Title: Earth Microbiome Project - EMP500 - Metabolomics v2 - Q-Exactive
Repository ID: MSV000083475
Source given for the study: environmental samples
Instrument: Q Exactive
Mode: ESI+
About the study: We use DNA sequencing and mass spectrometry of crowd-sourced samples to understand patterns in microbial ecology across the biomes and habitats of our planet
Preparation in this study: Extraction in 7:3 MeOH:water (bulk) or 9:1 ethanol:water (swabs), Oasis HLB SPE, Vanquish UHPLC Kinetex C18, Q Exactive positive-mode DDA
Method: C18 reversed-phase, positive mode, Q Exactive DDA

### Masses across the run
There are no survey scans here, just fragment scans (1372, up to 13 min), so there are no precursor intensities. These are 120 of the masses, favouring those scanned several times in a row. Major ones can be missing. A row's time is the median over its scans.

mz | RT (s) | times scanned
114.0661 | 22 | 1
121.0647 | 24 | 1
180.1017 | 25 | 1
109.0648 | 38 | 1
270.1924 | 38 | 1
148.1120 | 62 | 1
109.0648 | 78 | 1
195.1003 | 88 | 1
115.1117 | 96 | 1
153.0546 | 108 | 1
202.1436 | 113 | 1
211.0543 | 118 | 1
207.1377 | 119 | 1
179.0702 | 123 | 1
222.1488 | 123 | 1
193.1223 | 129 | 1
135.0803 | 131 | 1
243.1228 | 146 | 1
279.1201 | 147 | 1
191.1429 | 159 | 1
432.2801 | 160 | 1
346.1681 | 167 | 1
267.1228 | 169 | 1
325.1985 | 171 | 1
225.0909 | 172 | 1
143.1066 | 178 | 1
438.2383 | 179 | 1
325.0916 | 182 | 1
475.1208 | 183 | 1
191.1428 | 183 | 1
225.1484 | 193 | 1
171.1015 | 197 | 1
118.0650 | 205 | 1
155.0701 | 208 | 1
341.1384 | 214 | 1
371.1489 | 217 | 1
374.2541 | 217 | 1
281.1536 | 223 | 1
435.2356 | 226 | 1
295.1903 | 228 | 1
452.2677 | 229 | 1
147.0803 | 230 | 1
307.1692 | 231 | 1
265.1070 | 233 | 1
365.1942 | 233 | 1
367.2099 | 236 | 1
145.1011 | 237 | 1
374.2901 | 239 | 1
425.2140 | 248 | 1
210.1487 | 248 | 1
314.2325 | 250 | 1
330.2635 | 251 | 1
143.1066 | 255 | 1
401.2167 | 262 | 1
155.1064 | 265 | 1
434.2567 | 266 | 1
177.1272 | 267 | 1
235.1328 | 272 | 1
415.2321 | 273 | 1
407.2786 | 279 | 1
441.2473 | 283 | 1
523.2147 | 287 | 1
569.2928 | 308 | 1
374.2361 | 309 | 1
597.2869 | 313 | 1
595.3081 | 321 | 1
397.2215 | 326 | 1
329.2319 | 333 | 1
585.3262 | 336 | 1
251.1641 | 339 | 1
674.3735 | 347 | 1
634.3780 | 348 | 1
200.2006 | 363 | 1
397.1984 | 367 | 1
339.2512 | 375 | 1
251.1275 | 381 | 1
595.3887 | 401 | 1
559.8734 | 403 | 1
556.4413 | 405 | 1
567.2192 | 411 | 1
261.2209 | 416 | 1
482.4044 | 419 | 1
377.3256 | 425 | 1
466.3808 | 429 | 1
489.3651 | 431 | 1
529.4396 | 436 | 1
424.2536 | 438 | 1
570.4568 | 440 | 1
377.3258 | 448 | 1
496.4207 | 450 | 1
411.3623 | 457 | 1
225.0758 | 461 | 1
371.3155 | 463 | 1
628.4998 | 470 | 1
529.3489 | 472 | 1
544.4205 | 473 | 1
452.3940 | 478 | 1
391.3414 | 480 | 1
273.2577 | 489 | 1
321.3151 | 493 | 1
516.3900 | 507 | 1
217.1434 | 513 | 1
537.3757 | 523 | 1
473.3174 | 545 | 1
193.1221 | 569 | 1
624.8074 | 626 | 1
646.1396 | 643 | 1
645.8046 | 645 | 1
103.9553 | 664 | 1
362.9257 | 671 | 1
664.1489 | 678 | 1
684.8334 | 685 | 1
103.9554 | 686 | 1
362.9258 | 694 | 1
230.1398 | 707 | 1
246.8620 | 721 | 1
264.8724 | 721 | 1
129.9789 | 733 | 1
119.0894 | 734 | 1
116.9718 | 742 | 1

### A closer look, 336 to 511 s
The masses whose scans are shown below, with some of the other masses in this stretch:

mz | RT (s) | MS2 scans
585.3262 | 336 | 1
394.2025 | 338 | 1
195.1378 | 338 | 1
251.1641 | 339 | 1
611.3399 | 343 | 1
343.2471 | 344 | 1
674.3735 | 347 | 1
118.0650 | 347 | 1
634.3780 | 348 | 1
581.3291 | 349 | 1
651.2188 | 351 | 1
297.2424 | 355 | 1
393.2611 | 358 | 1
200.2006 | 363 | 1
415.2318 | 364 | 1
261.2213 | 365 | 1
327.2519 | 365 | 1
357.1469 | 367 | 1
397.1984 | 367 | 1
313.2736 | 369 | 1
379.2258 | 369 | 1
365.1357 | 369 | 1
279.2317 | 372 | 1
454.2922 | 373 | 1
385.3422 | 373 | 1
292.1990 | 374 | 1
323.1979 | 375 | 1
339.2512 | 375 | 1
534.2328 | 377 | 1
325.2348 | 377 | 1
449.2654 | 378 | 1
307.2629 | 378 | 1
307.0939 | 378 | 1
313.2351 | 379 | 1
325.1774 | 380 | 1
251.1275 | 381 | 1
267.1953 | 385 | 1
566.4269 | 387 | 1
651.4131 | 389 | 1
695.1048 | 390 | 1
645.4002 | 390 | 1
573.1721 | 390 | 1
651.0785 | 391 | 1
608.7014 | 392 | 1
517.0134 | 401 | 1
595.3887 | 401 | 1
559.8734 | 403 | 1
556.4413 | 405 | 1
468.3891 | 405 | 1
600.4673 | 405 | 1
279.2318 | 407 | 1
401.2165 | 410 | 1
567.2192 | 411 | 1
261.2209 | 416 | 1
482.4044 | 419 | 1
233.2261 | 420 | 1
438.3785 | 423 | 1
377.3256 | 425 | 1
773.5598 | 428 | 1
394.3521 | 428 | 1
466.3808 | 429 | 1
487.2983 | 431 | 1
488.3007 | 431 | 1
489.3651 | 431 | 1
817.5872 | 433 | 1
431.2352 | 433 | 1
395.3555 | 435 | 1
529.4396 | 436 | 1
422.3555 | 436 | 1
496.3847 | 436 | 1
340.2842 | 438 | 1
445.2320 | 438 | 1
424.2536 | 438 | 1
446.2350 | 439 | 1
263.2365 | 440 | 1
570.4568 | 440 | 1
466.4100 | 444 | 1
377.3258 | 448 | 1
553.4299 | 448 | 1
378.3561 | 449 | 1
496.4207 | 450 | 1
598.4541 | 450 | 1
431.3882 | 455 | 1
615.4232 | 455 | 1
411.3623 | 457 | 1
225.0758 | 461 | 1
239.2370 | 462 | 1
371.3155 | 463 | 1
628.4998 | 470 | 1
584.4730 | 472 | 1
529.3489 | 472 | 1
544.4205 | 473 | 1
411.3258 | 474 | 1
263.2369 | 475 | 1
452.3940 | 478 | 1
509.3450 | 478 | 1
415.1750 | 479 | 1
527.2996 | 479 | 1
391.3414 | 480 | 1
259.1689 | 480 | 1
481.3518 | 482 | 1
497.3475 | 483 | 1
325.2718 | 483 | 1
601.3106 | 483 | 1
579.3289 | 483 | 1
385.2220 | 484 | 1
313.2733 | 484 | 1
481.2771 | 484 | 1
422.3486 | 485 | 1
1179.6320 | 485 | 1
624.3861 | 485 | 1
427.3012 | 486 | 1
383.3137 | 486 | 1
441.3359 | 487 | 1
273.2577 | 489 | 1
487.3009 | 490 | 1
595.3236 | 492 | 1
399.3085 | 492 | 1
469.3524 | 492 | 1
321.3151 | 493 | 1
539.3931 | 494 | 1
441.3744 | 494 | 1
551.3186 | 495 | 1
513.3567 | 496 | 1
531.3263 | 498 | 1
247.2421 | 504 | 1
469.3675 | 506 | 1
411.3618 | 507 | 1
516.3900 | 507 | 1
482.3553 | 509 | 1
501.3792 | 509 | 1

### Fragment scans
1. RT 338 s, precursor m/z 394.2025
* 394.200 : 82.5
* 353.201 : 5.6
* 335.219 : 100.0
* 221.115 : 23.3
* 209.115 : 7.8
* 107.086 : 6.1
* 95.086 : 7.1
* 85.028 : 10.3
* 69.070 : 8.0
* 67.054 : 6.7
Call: By mass alone: 107.086 C8H11+, 95.086 C7H11+, 85.028 C4H5O2+, 69.070 C5H9+, 67.054 C5H7+.

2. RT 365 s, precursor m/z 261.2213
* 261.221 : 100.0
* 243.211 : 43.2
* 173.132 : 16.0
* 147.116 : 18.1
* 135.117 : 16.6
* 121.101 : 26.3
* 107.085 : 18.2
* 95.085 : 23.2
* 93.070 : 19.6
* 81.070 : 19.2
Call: Tentatively the lipid FA 18:3 (C18H30O2, [M+H-H2O]+). Confidence 0.53.
Peak assignments:
- 81.070: C6H9+
- 93.070: C7H9+
- 95.085: C7H11+
- 107.085: C8H11+
- 121.101: C9H13+
- 135.117: C10H15+
- 147.116: C11H15+
- 173.132: C13H17+ (C5H12O lost)
- 243.211: C18H27+ (H2O lost)
- 261.221: C18H29O+ (precursor)

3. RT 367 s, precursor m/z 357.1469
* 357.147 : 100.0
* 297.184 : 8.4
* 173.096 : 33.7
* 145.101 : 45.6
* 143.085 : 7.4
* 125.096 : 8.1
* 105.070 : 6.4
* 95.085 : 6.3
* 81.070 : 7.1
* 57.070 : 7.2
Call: By mass alone: 145.101 C11H13+, 143.085 C11H11+, 125.096 C8H13O+, 105.070 C8H9+, 95.085 C7H11+, 81.070 C6H9+, 57.070 C4H9+.

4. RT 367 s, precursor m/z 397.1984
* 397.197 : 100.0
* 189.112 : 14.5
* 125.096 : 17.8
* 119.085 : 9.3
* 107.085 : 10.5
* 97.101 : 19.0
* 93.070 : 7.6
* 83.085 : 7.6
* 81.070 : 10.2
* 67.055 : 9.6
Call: Ion formula probably C22H30NaO5+. Confidence 0.53.
Peak assignments:
- 67.055: C5H7+
- 81.070: C6H9+
- 83.085: C6H11+
- 93.070: C7H9+
- 97.101: C7H13+
- 107.085: C8H11+
- 119.085: C9H11+
- 125.096: C8H13O+
- 189.112: C9H17O4+
- 397.197: C22H30NaO5+ (precursor)

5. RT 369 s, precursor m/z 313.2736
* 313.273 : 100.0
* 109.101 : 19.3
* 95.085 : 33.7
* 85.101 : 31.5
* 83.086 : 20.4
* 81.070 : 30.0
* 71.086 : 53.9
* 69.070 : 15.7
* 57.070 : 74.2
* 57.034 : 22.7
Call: Likely the lipid MG 16:0 (C19H38O4, [M+H-H2O]+). Confidence 0.84.
Peak assignments:
- 57.034: C3H5O+
- 57.070: C4H9+
- 69.070: C5H9+
- 71.086: C5H11+
- 81.070: C6H9+
- 83.086: C6H11+
- 85.101: C6H13+
- 95.085: C7H11+
- 109.101: C8H13+
- 313.273: C19H37O3+ (precursor)

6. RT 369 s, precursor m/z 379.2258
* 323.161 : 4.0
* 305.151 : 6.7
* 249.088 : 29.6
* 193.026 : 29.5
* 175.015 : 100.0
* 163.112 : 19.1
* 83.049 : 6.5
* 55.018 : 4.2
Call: By mass alone: 163.112 C11H15O+, 83.049 C5H7O+.

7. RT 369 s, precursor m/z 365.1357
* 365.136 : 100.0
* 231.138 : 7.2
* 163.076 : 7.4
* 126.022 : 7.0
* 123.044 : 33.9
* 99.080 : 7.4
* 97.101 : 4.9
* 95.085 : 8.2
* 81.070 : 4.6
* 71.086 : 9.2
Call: C20H22NaO5+; most likely C20H22O5 as [M+Na]+. No structure assigned. Confidence 0.83.
Peak assignments:
- 71.086: C5H11+
- 81.070: C6H9+
- 95.085: C7H11+
- 97.101: C7H13+
- 99.080: C6H11O+
- 123.044: C7H7O2+
- 163.076: C10H11O2+
- 231.138: C15H19O2+
- 365.136: C20H22NaO5+ (precursor)

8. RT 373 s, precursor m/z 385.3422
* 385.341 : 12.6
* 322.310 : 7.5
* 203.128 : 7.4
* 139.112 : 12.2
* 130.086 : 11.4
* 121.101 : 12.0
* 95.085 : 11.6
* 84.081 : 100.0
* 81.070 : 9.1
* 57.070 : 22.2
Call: Likely Lys-C16:0, CCCCCCCCCCCCCCCC(=O)NC(CCCCN)C(=O)O or a close isomer (C22H44N2O3, [M+H]+). Confidence 0.71. Class: Carboxylic acids and derivatives.
Peak assignments:
- 57.070: C4H9+
- 81.070: C6H9+
- 84.081: C5H10N+
- 95.085: C7H11+
- 121.101: C9H13+
- 130.086: C6H12NO2+
- 139.112: C9H15O+
- 322.310: C21H40NO+ (CH5NO2 lost)
- 385.341: C22H45N2O3+ (precursor)

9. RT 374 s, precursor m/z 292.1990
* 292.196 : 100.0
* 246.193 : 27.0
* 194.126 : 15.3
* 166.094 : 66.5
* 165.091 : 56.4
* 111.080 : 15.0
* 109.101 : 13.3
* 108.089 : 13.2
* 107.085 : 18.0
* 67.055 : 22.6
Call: Ion formula probably C18H27O3+. The selected precursor is its M+1 isotope peak. Confidence 0.88.

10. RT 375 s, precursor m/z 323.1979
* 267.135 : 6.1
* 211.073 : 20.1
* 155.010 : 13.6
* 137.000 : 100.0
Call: Likely butyl 3-dibutoxyphosphorylpropanoate, CCCCOC(=O)CCP(=O)(OCCCC)OCCCC (C15H31O5P, [M+H]+). Confidence 0.73. Class: Organic phosphonic acids and derivatives.
Structure candidates for C15H31O5P [M+H]+, most likely first:
- butyl 3-dibutoxyphosphorylpropanoate, CCCCOC(=O)CCP(=O)(OCCCC)OCCCC (73%)
- something else (27%)
Peak assignments:
- 137.000: C3H6O4P+
- 155.010: C3H8O5P+
- 211.073: C7H16O5P+
- 267.135: C11H24O5P+ (C4H8 lost)

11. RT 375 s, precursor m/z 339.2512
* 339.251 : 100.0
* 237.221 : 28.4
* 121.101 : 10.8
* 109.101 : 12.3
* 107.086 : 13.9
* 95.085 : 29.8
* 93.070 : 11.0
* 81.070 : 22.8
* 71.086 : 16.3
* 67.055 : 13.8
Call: By mass alone: 121.101 C9H13+, 109.101 C8H13+, 107.086 C8H11+, 95.085 C7H11+, 93.070 C7H9+, 81.070 C6H9+, 71.086 C5H11+, 67.055 C5H7+.

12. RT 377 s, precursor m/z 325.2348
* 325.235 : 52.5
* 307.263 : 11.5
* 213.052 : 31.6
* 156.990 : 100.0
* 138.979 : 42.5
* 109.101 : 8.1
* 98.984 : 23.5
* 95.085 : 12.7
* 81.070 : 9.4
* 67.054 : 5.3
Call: Ion formula probably C17H34NaO4+.

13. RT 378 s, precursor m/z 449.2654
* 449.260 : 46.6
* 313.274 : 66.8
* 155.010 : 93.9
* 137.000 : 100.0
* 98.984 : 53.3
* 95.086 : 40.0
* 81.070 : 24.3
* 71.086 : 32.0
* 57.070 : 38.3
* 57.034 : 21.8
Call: Ion formula probably C22H42O7P+. Another ion of the same compound would help confirm this. Confidence 0.64.
Peak assignments:
- 57.034: C3H5O+
- 57.070: C4H9+
- 71.086: C5H11+
- 81.070: C6H9+
- 95.086: C7H11+
- 98.984: H4O4P+
- 137.000: C3H6O4P+
- 155.010: C3H8O5P+
- 313.274: C19H37O3+

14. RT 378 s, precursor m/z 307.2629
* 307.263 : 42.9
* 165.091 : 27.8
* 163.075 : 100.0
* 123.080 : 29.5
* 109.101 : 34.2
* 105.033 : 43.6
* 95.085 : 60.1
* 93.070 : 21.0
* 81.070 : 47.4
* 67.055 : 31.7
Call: Composition C20H35O2+; not identified further. Confidence 1.00.
Peak assignments:
- 67.055: C5H7+
- 81.070: C6H9+
- 93.070: C7H9+
- 95.085: C7H11+
- 105.033: C7H5O+
- 109.101: C8H13+
- 123.080: C8H11O+
- 165.091: C10H13O2+
- 307.263: C20H35O2+ (precursor)

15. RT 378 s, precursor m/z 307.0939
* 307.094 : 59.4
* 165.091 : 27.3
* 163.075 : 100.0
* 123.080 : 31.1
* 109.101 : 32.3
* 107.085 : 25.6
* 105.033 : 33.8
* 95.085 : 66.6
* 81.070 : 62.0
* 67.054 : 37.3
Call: C17H16NaO4+; most likely C17H16O4 as [M+Na]+. No structure assigned. Confidence 0.86.
Structure candidates for C17H16O4 [M+Na]+, most likely first:
- CC(COC(=O)c1ccccc1)OC(=O)c1ccccc1 (47%)
- 3-benzoyloxypropyl benzoate, O=C(OCCCOC(=O)c1ccccc1)c1ccccc1 (14%)
- something else (39%)
Peak assignments:
- 67.054: C5H7+
- 81.070: C6H9+
- 95.085: C7H11+
- 105.033: C7H5O+
- 107.085: C8H11+
- 123.080: C8H11O+
- 163.075: C10H11O2+
- 165.091: C10H13O2+
- 307.094: C17H16NaO4+ (precursor)

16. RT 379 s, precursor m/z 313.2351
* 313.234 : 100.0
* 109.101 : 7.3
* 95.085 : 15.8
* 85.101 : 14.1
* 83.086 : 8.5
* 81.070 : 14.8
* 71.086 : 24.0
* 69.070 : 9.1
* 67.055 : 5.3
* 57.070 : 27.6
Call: C16H34NaO4+; most likely C16H34O4 as [M+Na]+. No structure assigned. Confidence 0.87. Class: Organooxygen compounds. Another ion of the same compound would help confirm this.
Peak assignments:
- 57.070: C4H9+
- 67.055: C5H7+
- 69.070: C5H9+
- 71.086: C5H11+
- 81.070: C6H9+
- 83.086: C6H11+
- 85.101: C6H13+
- 95.085: C7H11+
- 109.101: C8H13+
- 313.234: C16H34NaO4+ (precursor)

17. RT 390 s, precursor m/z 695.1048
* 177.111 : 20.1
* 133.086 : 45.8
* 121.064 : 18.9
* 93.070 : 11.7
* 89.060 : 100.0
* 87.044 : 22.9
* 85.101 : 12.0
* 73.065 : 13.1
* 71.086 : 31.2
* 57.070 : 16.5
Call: By mass alone: 133.086 C6H13O3+, 121.064 C8H9O+, 93.070 C7H9+, 89.060 C4H9O2+, 87.044 C4H7O2+, 85.101 C6H13+, 73.065 C4H9O+, 71.086 C5H11+.

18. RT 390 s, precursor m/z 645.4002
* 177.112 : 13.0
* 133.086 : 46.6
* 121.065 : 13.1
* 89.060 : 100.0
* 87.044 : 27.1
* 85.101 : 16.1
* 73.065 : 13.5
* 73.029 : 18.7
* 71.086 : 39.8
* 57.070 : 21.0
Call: By mass alone: 133.086 C6H13O3+, 121.065 C8H9O+, 89.060 C4H9O2+, 87.044 C4H7O2+, 85.101 C6H13+, 73.065 C4H9O+, 73.029 C3H5O2+, 71.086 C5H11+. Tentative formulas, best first: C37H57O9+ 0.44.

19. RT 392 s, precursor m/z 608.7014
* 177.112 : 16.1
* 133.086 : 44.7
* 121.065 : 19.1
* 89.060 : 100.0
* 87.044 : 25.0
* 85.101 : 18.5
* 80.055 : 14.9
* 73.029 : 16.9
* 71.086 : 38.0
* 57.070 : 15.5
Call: By mass alone: 133.086 C6H13O3+, 121.065 C8H9O+, 89.060 C4H9O2+, 87.044 C4H7O2+, 85.101 C6H13+, 73.029 C3H5O2+, 71.086 C5H11+.

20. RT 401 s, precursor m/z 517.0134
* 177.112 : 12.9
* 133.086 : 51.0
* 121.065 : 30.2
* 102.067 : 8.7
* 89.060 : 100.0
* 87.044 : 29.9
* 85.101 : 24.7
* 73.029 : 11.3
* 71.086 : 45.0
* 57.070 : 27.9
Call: By mass alone: 133.086 C6H13O3+, 121.065 C8H9O+, 89.060 C4H9O2+, 87.044 C4H7O2+, 85.101 C6H13+, 73.029 C3H5O2+, 71.086 C5H11+. Tentative formulas, best first: C15H19O16P2+ 0.09.

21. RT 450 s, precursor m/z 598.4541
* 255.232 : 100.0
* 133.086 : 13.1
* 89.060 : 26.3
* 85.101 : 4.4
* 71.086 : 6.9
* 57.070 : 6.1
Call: Likely CCCCCCCCCCCCCC(=O)OCCOCCOCCOCCOCCOCCOCCOCCO or a close isomer (C30H60O10, [M+NH4]+). Confidence 0.74. Class: Fatty Acyls.
Peak assignments:
- 57.070: C4H9+
- 71.086: C5H11+
- 85.101: C6H13+
- 89.060: C4H9O2+
- 133.086: C6H13O3+
- 255.232: C16H31O2+

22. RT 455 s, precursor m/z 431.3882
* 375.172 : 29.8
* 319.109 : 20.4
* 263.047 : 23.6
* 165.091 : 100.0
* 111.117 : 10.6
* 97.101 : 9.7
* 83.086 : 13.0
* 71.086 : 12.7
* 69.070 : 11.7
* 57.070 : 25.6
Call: Likely alpha-Tocopherol, Cc1c(C)c2c(c(C)c1O)CCC(C)(CCCC(C)CCCC(C)CCCC(C)C)O2 or a close isomer (C29H50O2, [M+H]+). Confidence 0.89. Class: Prenol lipids.
Structure candidates for C29H50O2 [M+H]+, most likely first:
- alpha-Tocopherol, Cc1c(C)c2c(c(C)c1O)CCC(C)(CCCC(C)CCCC(C)CCCC(C)C)O2 (46%)
- COc1cc2c(c(C)c1C)OC(C)(CCCC(C)CCCC(C)CCCC(C)C)CC2 (3%)
- something else (51%)
Peak assignments:
- 57.070: C4H9+
- 69.070: C5H9+
- 71.086: C5H11+
- 83.086: C6H11+
- 97.101: C7H13+
- 111.117: C8H15+
- 165.091: C10H13O2+

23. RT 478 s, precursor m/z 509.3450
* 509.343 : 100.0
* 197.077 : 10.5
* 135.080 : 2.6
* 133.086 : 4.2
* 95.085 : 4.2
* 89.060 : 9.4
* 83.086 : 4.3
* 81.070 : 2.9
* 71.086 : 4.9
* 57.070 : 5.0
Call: By mass alone: 133.086 C6H13O3+, 95.085 C7H11+, 89.060 C4H9O2+, 83.086 C6H11+, 81.070 C6H9+, 71.086 C5H11+, 57.070 C4H9+.

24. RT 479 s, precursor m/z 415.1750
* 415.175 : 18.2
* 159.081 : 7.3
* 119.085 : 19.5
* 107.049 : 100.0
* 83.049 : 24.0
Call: Ion formula probably C23H27O7+. A better scan would help confirm this. Confidence 0.75.
Peak assignments:
- 83.049: C5H7O+
- 107.049: C7H7O+
- 119.085: C9H11+
- 159.081: C11H11O+
- 415.175: C23H27O7+ (precursor)

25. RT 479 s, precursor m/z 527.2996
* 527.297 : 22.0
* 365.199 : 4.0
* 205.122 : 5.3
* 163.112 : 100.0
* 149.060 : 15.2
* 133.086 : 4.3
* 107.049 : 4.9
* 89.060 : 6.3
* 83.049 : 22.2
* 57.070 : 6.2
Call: Tentative formulas, best first: C31H43O7+ 0.64. If C31H43O7+: assigned ions: 205.122 C13H17O2+, 163.112 C11H15O+, 149.060 C9H9O2+, 107.049 C7H7O+, 83.049 C5H7O+, 57.070 C4H9+.

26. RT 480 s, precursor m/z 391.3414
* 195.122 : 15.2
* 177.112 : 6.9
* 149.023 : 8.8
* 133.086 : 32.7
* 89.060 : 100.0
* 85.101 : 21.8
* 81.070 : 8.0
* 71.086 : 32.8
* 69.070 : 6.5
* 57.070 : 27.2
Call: Tentatively 2-[2-[2-(2-tetradecoxyethoxy)ethoxy]ethoxy]ethanol, CCCCCCCCCCCCCCOCCOCCOCCOCCO or a related isomer (C22H46O5, [M+H]+). Confidence 0.64. Class: Organooxygen compounds.
Peak assignments:
- 57.070: C4H9+
- 69.070: C5H9+
- 71.086: C5H11+
- 81.070: C6H9+
- 85.101: C6H13+
- 195.122: C8H19O5+

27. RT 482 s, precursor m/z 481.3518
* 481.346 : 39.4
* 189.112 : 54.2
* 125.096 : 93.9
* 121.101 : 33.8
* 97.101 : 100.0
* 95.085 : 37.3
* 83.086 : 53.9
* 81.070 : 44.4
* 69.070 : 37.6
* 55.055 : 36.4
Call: Ion formula probably C28H49O6+. Confidence 0.81.
Peak assignments:
- 55.055: C4H7+
- 69.070: C5H9+
- 81.070: C6H9+
- 83.086: C6H11+
- 95.085: C7H11+
- 97.101: C7H13+
- 121.101: C9H13+
- 125.096: C8H13O+
- 189.112: C9H17O4+

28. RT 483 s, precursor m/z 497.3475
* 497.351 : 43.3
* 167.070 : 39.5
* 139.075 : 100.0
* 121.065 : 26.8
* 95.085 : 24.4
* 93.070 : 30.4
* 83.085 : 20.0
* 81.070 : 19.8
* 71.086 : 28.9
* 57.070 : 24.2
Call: Ion formula probably C28H49O7+. A better scan would help confirm this. Confidence 0.87.
Peak assignments:
- 57.070: C4H9+
- 71.086: C5H11+
- 81.070: C6H9+
- 83.085: C6H11+
- 93.070: C7H9+
- 95.085: C7H11+
- 121.065: C8H9O+
- 139.075: C8H11O2+
- 167.070: C9H11O3+
- 497.351: C28H49O7+ (precursor)

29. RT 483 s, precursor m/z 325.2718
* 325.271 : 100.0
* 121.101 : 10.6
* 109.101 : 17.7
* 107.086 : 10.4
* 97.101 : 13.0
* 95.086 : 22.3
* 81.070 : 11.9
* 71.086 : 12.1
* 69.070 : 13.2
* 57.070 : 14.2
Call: By mass alone: 121.101 C9H13+, 109.101 C8H13+, 107.086 C8H11+, 97.101 C7H13+, 95.086 C7H11+, 81.070 C6H9+, 71.086 C5H11+, 69.070 C5H9+.

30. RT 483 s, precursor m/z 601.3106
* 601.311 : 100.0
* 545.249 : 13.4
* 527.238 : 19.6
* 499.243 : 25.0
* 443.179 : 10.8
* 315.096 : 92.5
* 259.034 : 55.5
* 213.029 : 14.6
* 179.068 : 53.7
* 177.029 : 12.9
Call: C28H51NaO10P+; most likely C28H51O10P as [M+Na]+. No structure assigned. Confidence 0.83.
Peak assignments:
- 177.029: C4H11NaO4P+
- 179.068: C8H12NaO3+
- 213.029: C7H11NaO4P+
- 259.034: C8H13NaO6P+
- 315.096: C12H21NaO6P+
- 443.179: C19H33NaO8P+
- 499.243: C23H41NaO8P+
- 527.238: C24H41NaO9P+ (C4H10O lost)
- 545.249: C24H43NaO10P+ (C4H8 lost)
- 601.311: C28H51NaO10P+ (precursor)

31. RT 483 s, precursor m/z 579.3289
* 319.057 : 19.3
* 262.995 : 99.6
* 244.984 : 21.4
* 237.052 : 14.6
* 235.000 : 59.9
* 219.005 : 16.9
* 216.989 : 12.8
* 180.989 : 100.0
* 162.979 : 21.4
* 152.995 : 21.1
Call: Appears at about the same time as scan 30, and the two masses fit one molecule, C28H51O10P, as [M+Na]+ there and [M+H]+ here. That would make the ion C28H52O10P+.
Structure candidates for C28H51O10P [M+H]+, most likely first:
- CCCCOC(=O)CC(C(=O)OCCCC)P(=O)(OCCCC)C(CC(=O)OCCCC)C(=O)OCCCC (in silico) (18%)
- something else (82%)
Peak assignments:
- 152.995: C3H6O5P+
- 162.979: C4H4O5P+
- 180.989: C4H6O6P+
- 216.989: C7H6O6P+
- 219.005: C7H8O6P+
- 235.000: C7H8O7P+
- 237.052: C8H14O6P+
- 244.984: C8H6O7P+
- 262.995: C8H8O8P+

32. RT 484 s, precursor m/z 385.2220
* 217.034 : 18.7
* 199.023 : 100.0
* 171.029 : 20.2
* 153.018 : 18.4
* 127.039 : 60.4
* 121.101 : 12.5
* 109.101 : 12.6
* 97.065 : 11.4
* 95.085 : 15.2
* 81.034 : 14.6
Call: C20H33O7+; most likely C20H32O7 as [M+H]+. No structure assigned. Confidence 0.82.
Peak assignments:
- 81.034: C5H5O+
- 95.085: C7H11+
- 97.065: C6H9O+
- 109.101: C8H13+
- 121.101: C9H13+
- 127.039: C6H7O3+
- 153.018: C7H5O4+
- 171.029: C7H7O5+
- 199.023: C8H7O6+
- 217.034: C8H9O7+

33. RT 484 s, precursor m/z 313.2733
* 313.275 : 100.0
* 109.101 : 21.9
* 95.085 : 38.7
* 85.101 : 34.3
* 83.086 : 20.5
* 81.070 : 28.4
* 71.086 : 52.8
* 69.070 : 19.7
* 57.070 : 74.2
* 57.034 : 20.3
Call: Likely the lipid MG 16:0 (C19H38O4, [M+H-H2O]+). Confidence 0.84.
Peak assignments:
- 57.034: C3H5O+
- 57.070: C4H9+
- 69.070: C5H9+
- 71.086: C5H11+
- 81.070: C6H9+
- 83.086: C6H11+
- 85.101: C6H13+
- 95.085: C7H11+
- 109.101: C8H13+
- 313.275: C19H37O3+ (precursor)

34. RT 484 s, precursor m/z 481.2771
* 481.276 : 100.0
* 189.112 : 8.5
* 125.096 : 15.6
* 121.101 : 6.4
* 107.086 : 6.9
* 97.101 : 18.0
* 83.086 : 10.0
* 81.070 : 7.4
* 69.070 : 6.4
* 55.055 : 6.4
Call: C24H42NaO8+; most likely C24H42O8 as [M+Na]+. No structure assigned. Confidence 0.90. Class: Carboxylic acids and derivatives. Another ion of the same compound would help confirm this.
Peak assignments:
- 55.055: C4H7+
- 69.070: C5H9+
- 81.070: C6H9+
- 83.086: C6H11+
- 97.101: C7H13+
- 107.086: C8H11+
- 121.101: C9H13+
- 125.096: C8H13O+
- 189.112: C9H17O4+
- 481.276: C24H42NaO8+ (precursor)

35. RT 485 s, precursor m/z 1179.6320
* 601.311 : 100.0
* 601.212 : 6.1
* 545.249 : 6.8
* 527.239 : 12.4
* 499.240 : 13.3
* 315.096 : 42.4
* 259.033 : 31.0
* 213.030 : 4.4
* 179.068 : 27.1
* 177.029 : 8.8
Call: Elutes with scan 30, and the two masses fit one molecule, C28H51O10P, as [M+Na]+ there and [2M+Na]+ here. The ion is then C56H102NaO20P2+.
Peak assignments:
- 177.029: C4H11NaO4P+
- 179.068: C8H12NaO3+
- 259.033: C8H13NaO6P+
- 315.096: C12H21NaO6P+

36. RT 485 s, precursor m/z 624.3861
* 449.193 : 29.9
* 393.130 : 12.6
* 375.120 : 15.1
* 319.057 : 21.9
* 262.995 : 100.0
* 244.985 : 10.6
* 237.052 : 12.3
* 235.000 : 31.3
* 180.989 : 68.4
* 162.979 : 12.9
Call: Ion formula probably C30H59NO10P+. Confidence 0.67.
Peak assignments:
- 162.979: C4H4O5P+
- 180.989: C4H6O6P+
- 235.000: C7H8O7P+
- 237.052: C8H14O6P+
- 244.985: C8H6O7P+
- 262.995: C8H8O8P+
- 319.057: C12H16O8P+

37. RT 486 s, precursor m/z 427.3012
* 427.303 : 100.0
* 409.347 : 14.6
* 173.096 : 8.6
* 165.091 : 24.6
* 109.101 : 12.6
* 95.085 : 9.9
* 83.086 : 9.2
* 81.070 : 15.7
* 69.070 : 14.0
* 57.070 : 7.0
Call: Ion formula probably C22H44NaO6+. Another ion of the same compound would help confirm this. Confidence 0.64.
Peak assignments:
- 57.070: C4H9+
- 69.070: C5H9+
- 81.070: C6H9+
- 83.086: C6H11+
- 95.085: C7H11+
- 109.101: C8H13+
- 165.091: C10H13O2+
- 173.096: C12H13O+
- 427.303: C22H44NaO6+ (precursor)

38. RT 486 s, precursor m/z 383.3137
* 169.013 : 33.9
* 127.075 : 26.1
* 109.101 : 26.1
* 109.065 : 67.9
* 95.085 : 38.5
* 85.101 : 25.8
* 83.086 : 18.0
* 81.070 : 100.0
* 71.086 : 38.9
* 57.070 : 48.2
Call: Ion formula probably C21H44NaO4+. May be an in-source fragment. Confidence 0.89.
Peak assignments:
- 57.070: C4H9+
- 71.086: C5H11+
- 81.070: C6H9+
- 83.086: C6H11+
- 85.101: C6H13+
- 95.085: C7H11+
- 109.065: C7H9O+
- 109.101: C8H13+
- 127.075: C7H11O2+

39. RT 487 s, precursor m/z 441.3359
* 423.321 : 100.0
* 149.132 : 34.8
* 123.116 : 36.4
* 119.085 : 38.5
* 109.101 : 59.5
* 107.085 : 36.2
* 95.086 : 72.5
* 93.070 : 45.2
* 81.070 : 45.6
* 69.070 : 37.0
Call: Composition C29H45O3+; not identified further. Confidence 1.00.
Peak assignments:
- 69.070: C5H9+
- 81.070: C6H9+
- 93.070: C7H9+
- 95.086: C7H11+
- 107.085: C8H11+
- 109.101: C8H13+
- 119.085: C9H11+
- 123.116: C9H15+
- 149.132: C11H17+

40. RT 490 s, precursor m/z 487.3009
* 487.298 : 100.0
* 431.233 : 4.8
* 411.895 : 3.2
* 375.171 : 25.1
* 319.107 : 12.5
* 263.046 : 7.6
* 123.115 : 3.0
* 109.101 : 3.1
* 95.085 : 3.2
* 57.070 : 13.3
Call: By mass alone: 109.101 C8H13+, 57.070 C4H9+.

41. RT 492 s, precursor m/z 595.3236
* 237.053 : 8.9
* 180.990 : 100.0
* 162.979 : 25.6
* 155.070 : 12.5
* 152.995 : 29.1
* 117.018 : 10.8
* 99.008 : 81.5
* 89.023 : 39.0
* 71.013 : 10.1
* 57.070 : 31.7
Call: Ion formula probably C28H52O11P+. Confidence 0.65.
Peak assignments:
- 57.070: C4H9+
- 71.013: C3H3O2+
- 89.023: C3H5O3+
- 99.008: C4H3O3+
- 117.018: C4H5O4+
- 152.995: C3H6O5P+
- 155.070: C8H11O3+
- 162.979: C4H4O5P+
- 180.990: C4H6O6P+
- 237.053: C8H14O6P+

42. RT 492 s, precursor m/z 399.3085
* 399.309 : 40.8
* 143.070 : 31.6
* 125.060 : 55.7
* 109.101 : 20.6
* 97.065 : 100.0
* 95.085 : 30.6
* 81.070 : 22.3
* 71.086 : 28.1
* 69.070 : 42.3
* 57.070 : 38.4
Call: Ion formula probably C23H43O5+. Confidence 0.74.
Peak assignments:
- 57.070: C4H9+
- 69.070: C5H9+
- 71.086: C5H11+
- 81.070: C6H9+
- 95.085: C7H11+
- 97.065: C6H9O+
- 109.101: C8H13+
- 125.060: C7H9O2+
- 143.070: C7H11O3+
- 399.309: C23H43O5+ (precursor)

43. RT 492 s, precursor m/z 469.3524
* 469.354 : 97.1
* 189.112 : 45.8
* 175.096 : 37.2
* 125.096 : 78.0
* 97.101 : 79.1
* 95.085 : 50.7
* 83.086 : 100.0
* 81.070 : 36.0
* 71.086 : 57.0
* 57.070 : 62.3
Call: Ion formula probably C27H49O6+. Confidence 0.88.
Peak assignments:
- 57.070: C4H9+
- 71.086: C5H11+
- 81.070: C6H9+
- 83.086: C6H11+
- 95.085: C7H11+
- 97.101: C7H13+
- 125.096: C8H13O+
- 175.096: C8H15O4+
- 189.112: C9H17O4+
- 469.354: C27H49O6+ (precursor)

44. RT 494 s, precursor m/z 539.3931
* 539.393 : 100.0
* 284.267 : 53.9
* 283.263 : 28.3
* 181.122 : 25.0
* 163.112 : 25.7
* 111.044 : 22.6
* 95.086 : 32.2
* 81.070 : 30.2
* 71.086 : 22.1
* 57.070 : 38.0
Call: Ion formula probably C31H55O7+. A better scan would help confirm this. Confidence 0.89.
Peak assignments:
- 57.070: C4H9+
- 71.086: C5H11+
- 81.070: C6H9+
- 95.086: C7H11+
- 111.044: C6H7O2+
- 163.112: C11H15O+
- 181.122: C11H17O2+
- 283.263: C18H35O2+
- 539.393: C31H55O7+ (precursor)

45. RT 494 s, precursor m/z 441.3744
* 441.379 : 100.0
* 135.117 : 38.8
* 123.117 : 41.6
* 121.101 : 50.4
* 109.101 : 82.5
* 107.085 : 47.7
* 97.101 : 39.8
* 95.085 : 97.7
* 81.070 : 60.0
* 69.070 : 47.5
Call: By mass alone: 135.117 C10H15+, 123.117 C9H15+, 121.101 C9H13+, 109.101 C8H13+, 107.085 C8H11+, 97.101 C7H13+, 95.085 C7H11+, 81.070 C6H9+, 69.070 C5H9+.

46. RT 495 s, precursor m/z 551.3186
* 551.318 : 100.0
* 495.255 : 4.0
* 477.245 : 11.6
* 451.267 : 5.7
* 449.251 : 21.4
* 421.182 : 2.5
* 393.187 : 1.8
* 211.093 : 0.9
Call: C28H48NaO9+; most likely C28H48O9 as [M+Na]+. No structure assigned. Another ion of the same compound would help confirm this. Confidence 0.80.
Peak assignments:
- 211.093: C9H16NaO4+
- 393.187: C19H30NaO7+
- 421.182: C20H30NaO8+
- 449.251: C23H38NaO7+
- 451.267: C23H40NaO7+
- 477.245: C24H38NaO8+ (C4H10O lost)
- 495.255: C24H40NaO9+ (C4H8 lost)
- 551.318: C28H48NaO9+ (precursor)

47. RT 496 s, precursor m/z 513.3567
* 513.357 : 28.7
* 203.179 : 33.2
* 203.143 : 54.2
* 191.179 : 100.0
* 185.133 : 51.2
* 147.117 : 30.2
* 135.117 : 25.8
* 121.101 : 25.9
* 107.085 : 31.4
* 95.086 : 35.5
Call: C30H50NaO5+; most likely C30H50O5 as [M+Na]+. No structure assigned. A better scan would help confirm this. Confidence 0.71.
Peak assignments:
- 95.086: C7H11+
- 107.085: C8H11+
- 121.101: C9H13+
- 135.117: C10H15+
- 147.117: C11H15+
- 185.133: C14H17+
- 191.179: C14H23+
- 203.143: C14H19O+
- 203.179: C15H23+
- 513.357: C30H50NaO5+ (precursor)

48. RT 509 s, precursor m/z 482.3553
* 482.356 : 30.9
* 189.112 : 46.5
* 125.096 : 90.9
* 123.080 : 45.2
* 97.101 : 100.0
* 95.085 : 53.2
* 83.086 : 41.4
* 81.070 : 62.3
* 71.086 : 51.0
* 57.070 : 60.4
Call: By mass alone: 125.096 C8H13O+, 123.080 C8H11O+, 97.101 C7H13+, 95.085 C7H11+, 83.086 C6H11+, 81.070 C6H9+, 71.086 C5H11+.

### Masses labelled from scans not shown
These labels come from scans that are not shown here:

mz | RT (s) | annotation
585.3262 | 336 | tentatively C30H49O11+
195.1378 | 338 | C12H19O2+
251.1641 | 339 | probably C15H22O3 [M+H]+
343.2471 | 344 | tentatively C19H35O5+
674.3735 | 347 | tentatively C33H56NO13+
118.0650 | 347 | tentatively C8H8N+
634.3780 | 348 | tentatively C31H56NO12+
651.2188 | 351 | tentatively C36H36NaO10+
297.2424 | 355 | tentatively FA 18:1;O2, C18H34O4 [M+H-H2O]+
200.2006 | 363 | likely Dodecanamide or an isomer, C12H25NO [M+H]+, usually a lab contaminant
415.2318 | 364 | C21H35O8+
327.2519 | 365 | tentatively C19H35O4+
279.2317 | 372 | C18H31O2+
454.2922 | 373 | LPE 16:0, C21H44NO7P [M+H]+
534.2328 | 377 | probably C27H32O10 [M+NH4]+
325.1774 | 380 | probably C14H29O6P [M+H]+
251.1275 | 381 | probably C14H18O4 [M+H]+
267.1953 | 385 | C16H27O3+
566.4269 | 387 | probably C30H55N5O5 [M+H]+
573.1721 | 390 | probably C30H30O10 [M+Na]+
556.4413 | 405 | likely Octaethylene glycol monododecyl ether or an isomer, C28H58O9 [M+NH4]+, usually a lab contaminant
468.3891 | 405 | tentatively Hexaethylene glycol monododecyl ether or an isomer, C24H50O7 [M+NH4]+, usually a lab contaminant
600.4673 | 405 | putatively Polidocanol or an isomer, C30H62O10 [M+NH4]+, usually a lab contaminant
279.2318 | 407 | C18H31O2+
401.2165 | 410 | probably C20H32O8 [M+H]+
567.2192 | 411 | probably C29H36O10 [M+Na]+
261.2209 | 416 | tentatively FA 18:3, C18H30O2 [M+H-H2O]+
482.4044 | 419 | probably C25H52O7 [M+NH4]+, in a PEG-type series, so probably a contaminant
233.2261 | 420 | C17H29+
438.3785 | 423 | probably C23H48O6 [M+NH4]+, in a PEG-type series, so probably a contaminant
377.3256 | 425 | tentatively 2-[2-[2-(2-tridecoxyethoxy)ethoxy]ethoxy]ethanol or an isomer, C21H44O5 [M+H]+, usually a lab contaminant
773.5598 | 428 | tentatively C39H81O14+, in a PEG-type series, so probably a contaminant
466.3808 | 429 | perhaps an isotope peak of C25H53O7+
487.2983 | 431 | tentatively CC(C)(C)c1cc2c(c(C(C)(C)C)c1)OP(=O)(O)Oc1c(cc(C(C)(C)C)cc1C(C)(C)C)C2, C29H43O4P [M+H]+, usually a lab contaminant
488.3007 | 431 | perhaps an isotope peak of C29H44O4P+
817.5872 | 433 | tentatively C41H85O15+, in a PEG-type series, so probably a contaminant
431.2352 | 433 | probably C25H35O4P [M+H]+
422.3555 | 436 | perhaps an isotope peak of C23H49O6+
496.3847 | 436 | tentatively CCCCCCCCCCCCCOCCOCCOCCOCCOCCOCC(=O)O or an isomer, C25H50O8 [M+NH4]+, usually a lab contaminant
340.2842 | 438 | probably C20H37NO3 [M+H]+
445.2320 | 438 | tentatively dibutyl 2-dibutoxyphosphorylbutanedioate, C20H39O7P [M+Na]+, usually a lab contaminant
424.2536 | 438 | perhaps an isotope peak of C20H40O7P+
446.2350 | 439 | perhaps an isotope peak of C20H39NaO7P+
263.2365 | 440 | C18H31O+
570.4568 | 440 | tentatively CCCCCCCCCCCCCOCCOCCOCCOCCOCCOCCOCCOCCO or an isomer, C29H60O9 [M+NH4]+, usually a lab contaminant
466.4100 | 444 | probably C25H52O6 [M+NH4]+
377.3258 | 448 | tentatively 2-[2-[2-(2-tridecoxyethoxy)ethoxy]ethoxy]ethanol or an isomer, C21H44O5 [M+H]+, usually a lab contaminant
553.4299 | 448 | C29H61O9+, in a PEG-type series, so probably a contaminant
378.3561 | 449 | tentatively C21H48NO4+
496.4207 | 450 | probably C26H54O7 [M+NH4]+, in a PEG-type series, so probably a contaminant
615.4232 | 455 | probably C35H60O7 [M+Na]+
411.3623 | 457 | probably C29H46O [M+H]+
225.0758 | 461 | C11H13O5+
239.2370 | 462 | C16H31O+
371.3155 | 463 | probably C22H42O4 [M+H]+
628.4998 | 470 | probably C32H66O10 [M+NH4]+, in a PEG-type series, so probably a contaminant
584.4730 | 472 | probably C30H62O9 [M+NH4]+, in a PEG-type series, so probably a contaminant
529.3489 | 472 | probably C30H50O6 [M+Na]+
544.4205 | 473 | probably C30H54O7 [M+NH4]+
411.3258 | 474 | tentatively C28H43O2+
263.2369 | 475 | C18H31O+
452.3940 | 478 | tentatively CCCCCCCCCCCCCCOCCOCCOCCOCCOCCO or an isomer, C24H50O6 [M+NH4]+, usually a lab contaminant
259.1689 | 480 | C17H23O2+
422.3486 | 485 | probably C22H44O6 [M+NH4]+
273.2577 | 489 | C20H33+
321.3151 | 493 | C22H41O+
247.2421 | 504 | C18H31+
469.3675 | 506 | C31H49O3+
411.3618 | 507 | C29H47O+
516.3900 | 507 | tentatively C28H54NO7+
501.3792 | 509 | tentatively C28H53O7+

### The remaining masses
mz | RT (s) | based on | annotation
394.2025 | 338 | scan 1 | unlabelled
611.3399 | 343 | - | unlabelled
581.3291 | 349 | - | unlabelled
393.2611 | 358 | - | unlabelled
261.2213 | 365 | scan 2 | tentatively FA 18:3, C18H30O2 [M+H-H2O]+
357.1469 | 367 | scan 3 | unlabelled
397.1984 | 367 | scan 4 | tentatively C22H30NaO5+
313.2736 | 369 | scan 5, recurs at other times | likely MG 16:0, C19H38O4 [M+H-H2O]+ (perhaps background, or a peak's tail)
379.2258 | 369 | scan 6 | unlabelled
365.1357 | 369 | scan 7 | probably C20H22O5 [M+Na]+
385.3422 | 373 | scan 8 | likely Lys-C16:0 or an isomer, C22H44N2O3 [M+H]+
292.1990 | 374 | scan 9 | perhaps an isotope peak of C18H27O3+
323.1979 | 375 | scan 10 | likely butyl 3-dibutoxyphosphorylpropanoate, C15H31O5P [M+H]+, usually a lab contaminant
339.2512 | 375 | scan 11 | unlabelled
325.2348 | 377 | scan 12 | tentatively C17H34NaO4+
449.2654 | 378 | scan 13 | tentatively C22H42O7P+
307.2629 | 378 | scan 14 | C20H35O2+
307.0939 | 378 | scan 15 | probably C17H16O4 [M+Na]+
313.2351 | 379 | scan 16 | probably C16H34O4 [M+Na]+
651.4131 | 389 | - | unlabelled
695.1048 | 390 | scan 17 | unlabelled
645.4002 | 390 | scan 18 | unlabelled
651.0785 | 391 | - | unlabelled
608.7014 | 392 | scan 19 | unlabelled
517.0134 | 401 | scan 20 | unlabelled
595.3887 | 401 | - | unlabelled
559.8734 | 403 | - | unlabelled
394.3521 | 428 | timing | probably [M+NH4]+ of the molecule that gives 377.3256 (C21H44O5), usually a lab contaminant
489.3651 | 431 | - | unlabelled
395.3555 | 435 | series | probably an ethoxylated polymer, in a series 44.026 Da apart in neutral mass
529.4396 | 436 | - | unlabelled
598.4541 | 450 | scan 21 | likely CCCCCCCCCCCCCC(=O)OCCOCCOCCOCCOCCOCCOCCOCCO or an isomer, C30H60O10 [M+NH4]+, usually a lab contaminant
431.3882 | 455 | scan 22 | likely alpha-Tocopherol or an isomer, C29H50O2 [M+H]+
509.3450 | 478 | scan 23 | unlabelled
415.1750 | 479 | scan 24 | tentatively C23H27O7+
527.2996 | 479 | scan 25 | unlabelled
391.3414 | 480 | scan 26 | tentatively 2-[2-[2-(2-tetradecoxyethoxy)ethoxy]ethoxy]ethanol or an isomer, C22H46O5 [M+H]+, usually a lab contaminant
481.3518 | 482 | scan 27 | tentatively C28H49O6+
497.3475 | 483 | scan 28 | tentatively C28H49O7+
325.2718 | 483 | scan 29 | unlabelled
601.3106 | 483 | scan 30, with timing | probably [M+Na]+ of the molecule that gives 579.3289 (C28H51O10P)
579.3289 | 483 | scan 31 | probably C28H51O10P [M+H]+
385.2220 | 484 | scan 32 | probably C20H32O7 [M+H]+
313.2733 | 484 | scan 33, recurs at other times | likely MG 16:0, C19H38O4 [M+H-H2O]+ (perhaps background, or a peak's tail)
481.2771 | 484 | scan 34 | probably C24H42O8 [M+Na]+
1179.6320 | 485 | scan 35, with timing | probably [2M+Na]+ of the molecule that gives 579.3289 (C28H51O10P)
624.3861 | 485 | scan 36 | tentatively C30H59NO10P+
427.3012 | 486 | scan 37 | tentatively C22H44NaO6+
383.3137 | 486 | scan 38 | tentatively C21H44NaO4+
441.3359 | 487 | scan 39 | C29H45O3+
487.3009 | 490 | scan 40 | unlabelled
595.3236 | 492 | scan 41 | tentatively C28H52O11P+
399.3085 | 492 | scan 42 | tentatively C23H43O5+
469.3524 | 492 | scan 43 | tentatively C27H49O6+
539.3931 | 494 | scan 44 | tentatively C31H55O7+
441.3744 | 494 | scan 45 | unlabelled
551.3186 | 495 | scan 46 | probably C28H48O9 [M+Na]+
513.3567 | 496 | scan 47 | probably C30H50O5 [M+Na]+
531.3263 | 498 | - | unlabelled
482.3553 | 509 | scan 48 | unlabelled

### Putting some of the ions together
- At 425 s, 2 masses probably come from one molecule, tentatively 2-[2-[2-(2-tridecoxyethoxy)ethoxy]ethoxy]ethanol or an isomer (C21H44O5), usually a lab contaminant: 377.3256 [M+H]+ and 394.3521 [M+NH4]+.
- At 483 s, 3 masses probably come from one molecule, C28H51O10P: 579.3289 [M+H]+, 601.3106 [M+Na]+ and 1179.6320 [2M+Na]+.